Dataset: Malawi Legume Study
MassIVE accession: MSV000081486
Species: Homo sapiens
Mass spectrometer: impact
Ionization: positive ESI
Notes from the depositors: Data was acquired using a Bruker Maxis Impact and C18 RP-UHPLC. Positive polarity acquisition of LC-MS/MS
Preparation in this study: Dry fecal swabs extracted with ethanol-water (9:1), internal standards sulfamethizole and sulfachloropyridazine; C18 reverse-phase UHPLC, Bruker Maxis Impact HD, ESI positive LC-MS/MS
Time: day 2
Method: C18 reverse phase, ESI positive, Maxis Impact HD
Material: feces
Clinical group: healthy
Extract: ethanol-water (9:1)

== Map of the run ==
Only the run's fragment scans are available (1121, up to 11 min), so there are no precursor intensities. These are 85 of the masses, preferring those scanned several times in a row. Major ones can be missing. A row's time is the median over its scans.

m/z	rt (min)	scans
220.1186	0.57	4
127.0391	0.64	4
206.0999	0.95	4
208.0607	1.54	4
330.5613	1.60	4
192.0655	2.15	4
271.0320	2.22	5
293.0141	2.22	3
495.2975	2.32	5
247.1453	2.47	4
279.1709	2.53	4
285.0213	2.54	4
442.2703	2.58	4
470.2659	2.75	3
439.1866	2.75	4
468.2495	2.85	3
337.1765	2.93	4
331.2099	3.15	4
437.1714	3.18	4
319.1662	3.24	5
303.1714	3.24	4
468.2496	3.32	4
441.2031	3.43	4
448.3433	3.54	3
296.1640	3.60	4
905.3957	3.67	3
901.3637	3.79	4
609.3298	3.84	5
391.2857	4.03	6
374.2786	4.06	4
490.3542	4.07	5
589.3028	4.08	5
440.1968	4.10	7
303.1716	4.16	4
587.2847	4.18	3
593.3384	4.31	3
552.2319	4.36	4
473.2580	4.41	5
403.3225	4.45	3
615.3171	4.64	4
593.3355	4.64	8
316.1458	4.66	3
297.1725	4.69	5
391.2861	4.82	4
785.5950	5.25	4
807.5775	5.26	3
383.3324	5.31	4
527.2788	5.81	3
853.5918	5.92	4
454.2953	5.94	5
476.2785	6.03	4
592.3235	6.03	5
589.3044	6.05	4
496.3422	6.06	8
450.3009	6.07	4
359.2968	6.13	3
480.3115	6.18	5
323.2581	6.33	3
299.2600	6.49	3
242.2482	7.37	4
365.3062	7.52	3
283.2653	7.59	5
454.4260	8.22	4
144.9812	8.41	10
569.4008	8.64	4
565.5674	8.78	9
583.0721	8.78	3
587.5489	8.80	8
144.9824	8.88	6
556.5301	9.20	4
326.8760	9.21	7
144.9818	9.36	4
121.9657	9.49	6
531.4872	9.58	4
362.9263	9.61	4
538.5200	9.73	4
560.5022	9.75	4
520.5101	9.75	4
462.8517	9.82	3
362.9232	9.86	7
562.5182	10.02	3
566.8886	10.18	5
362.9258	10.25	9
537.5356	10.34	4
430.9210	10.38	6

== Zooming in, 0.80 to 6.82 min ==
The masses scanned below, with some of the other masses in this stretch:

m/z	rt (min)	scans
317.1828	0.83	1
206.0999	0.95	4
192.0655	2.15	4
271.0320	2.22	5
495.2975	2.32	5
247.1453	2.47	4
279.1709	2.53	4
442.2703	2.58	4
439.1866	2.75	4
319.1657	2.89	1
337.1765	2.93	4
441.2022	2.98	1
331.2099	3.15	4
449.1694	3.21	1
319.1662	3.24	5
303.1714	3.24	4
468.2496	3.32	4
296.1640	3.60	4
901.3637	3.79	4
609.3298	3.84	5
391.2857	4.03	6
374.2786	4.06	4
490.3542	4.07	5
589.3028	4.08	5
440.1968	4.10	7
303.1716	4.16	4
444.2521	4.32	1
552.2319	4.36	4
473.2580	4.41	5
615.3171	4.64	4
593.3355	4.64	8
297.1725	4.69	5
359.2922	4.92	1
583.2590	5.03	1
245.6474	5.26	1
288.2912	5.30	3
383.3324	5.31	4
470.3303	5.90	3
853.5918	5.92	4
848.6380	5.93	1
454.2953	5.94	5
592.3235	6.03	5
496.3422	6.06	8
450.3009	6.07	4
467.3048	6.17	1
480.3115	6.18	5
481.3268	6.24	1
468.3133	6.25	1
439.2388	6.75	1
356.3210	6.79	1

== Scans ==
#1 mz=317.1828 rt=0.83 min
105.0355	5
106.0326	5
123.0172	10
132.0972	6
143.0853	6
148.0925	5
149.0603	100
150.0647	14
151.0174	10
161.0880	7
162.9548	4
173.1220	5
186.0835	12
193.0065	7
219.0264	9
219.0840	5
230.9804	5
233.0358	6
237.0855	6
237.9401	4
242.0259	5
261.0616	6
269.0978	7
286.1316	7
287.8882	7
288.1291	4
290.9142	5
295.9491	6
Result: Best ion formula, uncertain: C16H26N2NaO3+. This ion alone may not settle the call.
Peak formulas, by exact mass: 123.0172: C3H4N2NaO2+ (C13H22O lost); 143.0853: C11H11+; 149.0603: C9H9O2+ (C7H17N2NaO lost)

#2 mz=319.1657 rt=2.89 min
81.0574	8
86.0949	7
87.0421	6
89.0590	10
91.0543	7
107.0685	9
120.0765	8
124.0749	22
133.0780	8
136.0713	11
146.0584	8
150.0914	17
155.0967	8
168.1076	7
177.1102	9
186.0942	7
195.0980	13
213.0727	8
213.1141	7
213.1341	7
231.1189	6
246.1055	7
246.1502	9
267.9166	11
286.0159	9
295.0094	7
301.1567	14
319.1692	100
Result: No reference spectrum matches. No formula scored well. Losses from the precursor: H2O to 301.1567. Low-mass fragments fit 91.0543 C7H7+, 89.0590 C4H9O2+. Commonly read as 91.0543 (benzyl or tropylium), 89.0590 (polyethylene glycol unit), though other structures fit.

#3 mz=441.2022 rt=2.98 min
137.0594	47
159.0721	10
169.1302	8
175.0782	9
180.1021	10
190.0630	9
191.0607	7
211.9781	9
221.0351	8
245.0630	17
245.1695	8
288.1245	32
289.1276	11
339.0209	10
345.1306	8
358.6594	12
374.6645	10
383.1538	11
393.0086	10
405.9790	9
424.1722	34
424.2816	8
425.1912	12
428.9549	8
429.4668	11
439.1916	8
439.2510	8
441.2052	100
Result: Best ion formula, uncertain: C24H29N2O6+.

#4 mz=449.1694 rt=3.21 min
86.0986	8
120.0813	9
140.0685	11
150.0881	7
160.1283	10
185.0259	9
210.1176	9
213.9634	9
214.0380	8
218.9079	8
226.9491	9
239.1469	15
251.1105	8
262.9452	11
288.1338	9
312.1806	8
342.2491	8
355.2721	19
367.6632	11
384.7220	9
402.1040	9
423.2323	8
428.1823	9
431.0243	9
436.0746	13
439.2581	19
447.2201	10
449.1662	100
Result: The ion is C23H26N2NaO6+. This ion alone may not settle the call.

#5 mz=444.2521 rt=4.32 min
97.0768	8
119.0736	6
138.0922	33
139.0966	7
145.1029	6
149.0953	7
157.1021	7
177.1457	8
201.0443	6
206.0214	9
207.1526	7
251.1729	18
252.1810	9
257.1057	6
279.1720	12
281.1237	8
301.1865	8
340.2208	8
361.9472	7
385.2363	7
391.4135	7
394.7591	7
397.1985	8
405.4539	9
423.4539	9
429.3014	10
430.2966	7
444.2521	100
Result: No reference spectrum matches. No formula scored well. Low-mass fragments fit 157.1021 C12H13+, 138.0922 C8H12NO+, 97.0768 C5H9N2+.

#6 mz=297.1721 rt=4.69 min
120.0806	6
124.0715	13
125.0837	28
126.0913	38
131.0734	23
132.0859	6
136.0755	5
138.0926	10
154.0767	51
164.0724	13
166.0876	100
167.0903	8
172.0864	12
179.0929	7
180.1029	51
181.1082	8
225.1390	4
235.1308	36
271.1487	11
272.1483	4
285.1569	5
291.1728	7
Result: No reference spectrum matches. Ranked ion formulas (unconfirmed): C16H26ClN2O+, score 0.08. Low-mass fragments fit 138.0926 C8H12NO+, 120.0806 C8H10N+.

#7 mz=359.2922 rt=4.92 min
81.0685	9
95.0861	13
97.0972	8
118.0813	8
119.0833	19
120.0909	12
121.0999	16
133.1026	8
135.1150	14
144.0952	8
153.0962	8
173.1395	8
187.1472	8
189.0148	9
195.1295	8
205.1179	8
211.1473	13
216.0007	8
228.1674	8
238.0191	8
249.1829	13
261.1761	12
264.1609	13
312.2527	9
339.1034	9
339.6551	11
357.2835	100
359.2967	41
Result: Best ion formula, uncertain: C24H39O2+. This scan alone may not settle the call. Some main peaks are unassigned, so the spectrum may be mixed.

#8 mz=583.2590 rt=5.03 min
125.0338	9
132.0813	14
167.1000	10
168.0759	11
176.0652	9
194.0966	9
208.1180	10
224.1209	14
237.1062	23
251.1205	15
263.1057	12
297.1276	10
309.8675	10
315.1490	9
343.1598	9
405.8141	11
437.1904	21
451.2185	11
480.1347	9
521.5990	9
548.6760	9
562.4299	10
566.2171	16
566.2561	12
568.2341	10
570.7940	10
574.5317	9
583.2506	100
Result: Best ion formula, uncertain: C33H35N4O6+. This scan alone may not settle the call.
Peak formulas, by exact mass: 125.0338: C5H5N2O2+; 132.0813: C9H10N+; 168.0759: C7H10N3O2+; 194.0966: C14H12N+; 208.1180: C8H18NO5+; 263.1057: C18H15O2+; 297.1276: C22H17O+; 315.1490: C21H19N2O+; 343.1598: C14H23N4O6+; 583.2506: precursor

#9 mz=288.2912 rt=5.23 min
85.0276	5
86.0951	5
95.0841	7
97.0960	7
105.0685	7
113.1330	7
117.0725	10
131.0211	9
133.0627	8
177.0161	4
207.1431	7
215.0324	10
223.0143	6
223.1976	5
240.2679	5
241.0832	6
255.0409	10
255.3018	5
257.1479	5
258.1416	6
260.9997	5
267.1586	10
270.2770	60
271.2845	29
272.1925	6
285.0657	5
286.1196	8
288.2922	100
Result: Best ion formula, uncertain: C17H38NO2+. This scan alone may not settle the call.

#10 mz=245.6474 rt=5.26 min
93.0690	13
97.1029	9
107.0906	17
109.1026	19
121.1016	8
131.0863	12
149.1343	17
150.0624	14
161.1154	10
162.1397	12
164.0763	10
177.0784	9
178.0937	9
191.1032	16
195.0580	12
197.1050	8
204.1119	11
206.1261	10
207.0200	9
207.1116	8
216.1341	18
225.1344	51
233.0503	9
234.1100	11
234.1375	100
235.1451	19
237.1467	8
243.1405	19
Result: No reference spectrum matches. No formula scored well.

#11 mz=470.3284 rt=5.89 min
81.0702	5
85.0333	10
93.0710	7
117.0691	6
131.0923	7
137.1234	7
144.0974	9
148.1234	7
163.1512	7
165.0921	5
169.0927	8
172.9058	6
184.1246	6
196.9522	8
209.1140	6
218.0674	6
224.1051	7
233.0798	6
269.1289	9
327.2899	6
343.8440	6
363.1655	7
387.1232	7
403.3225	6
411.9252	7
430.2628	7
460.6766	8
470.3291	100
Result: Best ion formula, uncertain: C29H44NO4+. This scan alone may not settle the call.

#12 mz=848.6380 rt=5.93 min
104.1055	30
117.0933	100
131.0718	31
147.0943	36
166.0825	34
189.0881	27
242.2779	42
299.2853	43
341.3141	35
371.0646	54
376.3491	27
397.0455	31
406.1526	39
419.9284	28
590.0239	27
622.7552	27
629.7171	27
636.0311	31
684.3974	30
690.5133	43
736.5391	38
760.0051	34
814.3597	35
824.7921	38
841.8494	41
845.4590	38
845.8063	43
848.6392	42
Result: Best ion formula, uncertain: C42H90NO15+. This ion alone may not settle the call. Some main peaks are unassigned, so the spectrum may be mixed.

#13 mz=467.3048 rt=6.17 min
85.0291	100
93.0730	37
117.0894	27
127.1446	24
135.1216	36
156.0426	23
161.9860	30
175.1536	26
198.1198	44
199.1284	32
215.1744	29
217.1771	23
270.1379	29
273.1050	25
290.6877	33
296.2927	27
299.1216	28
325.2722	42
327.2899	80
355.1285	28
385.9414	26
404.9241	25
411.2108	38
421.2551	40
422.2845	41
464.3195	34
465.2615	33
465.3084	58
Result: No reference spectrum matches. No formula scored well. Losses from the precursor: CH3NO to 422.2845. Low-mass fragments fit 85.0291 C4H5O2+.

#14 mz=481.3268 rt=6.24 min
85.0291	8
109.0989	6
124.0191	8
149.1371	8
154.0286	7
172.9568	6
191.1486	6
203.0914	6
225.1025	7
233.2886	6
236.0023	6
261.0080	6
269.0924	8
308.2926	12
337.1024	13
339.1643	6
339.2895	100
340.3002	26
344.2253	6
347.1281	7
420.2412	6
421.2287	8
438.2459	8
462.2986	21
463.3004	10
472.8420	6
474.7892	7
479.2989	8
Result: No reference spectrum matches. Ranked ion formulas (unconfirmed): C26H45N2O6+, score 0.12. Low-mass fragments fit 85.0291 C4H5O2+.

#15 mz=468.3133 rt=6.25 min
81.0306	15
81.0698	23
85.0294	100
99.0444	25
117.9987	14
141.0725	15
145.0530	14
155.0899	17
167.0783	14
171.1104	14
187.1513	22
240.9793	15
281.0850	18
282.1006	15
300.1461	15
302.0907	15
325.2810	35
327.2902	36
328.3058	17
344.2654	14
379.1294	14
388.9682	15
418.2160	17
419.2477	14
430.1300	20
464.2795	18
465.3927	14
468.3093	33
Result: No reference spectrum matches. Ranked ion formulas (unconfirmed): C26H46NO4S+, score 0.20. Low-mass fragments fit 85.0294 C4H5O2+, 81.0698 C6H9+.

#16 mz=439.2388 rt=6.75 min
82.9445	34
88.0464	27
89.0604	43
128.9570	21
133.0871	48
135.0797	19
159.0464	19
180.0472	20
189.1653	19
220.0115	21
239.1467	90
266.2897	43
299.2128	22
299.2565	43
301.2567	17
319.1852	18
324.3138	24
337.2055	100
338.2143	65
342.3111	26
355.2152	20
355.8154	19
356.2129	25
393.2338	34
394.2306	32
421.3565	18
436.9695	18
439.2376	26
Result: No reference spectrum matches. No formula scored well. Losses from the precursor: CH2O2 to 393.2338. Low-mass fragments fit 89.0604 C4H9O2+. Commonly read as 89.0604 (polyethylene glycol unit), though other structures fit.

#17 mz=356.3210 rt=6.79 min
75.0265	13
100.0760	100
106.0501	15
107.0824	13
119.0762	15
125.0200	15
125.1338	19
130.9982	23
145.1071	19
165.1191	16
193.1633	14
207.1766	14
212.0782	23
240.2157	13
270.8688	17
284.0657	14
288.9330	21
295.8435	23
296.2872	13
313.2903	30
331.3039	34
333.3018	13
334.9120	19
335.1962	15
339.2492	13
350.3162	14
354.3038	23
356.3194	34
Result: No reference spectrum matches. No formula scored well. Low-mass fragments fit 125.1338 C9H17+, 106.0501 C3H8NO3+.

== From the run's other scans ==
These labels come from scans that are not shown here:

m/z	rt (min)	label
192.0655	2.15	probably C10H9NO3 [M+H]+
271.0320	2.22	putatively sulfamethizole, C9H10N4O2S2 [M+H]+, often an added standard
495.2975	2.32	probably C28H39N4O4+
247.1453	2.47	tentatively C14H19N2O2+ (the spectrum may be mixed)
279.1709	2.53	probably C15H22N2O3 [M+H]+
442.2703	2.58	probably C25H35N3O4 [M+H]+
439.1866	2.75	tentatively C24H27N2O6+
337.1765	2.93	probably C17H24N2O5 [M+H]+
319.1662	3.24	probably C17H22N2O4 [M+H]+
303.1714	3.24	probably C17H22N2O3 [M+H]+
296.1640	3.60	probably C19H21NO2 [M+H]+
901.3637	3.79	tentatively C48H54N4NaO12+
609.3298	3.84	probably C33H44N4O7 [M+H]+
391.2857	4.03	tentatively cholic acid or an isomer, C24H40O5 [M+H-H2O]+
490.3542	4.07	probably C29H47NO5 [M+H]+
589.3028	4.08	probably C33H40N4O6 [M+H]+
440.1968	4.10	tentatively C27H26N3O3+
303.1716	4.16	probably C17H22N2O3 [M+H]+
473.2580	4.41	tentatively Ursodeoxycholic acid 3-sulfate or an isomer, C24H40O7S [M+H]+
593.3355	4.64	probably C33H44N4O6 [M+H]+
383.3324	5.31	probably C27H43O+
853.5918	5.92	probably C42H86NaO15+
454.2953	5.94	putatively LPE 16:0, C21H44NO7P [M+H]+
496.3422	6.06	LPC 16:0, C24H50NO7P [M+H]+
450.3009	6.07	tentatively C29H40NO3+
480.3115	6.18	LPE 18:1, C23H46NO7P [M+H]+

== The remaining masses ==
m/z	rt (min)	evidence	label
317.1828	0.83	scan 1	tentatively C16H26N2NaO3+
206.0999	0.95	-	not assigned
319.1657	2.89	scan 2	not assigned
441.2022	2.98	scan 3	tentatively C24H29N2O6+
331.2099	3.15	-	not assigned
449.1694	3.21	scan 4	probably C23H26N2NaO6+
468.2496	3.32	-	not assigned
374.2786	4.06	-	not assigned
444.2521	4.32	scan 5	not assigned
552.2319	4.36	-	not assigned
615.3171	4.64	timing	probably [M+Na]+ of the molecule that gives 593.3355 (C33H44N4O6)
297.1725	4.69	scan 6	not assigned
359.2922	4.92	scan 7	tentatively C24H39O2+ (the spectrum may be mixed)
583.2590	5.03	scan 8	tentatively C33H35N4O6+
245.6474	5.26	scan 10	not assigned
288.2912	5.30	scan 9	tentatively C17H38NO2+
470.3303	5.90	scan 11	tentatively C29H44NO4+
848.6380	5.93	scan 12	tentatively C42H90NO15+ (the spectrum may be mixed)
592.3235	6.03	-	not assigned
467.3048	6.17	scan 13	not assigned
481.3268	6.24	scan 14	not assigned
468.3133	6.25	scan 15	not assigned
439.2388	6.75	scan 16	not assigned
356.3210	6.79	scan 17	not assigned

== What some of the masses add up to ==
- At 4.64 min, 2 masses probably come from one molecule, C33H44N4O6: 593.3355 [M+H]+ and 615.3171 [M+Na]+.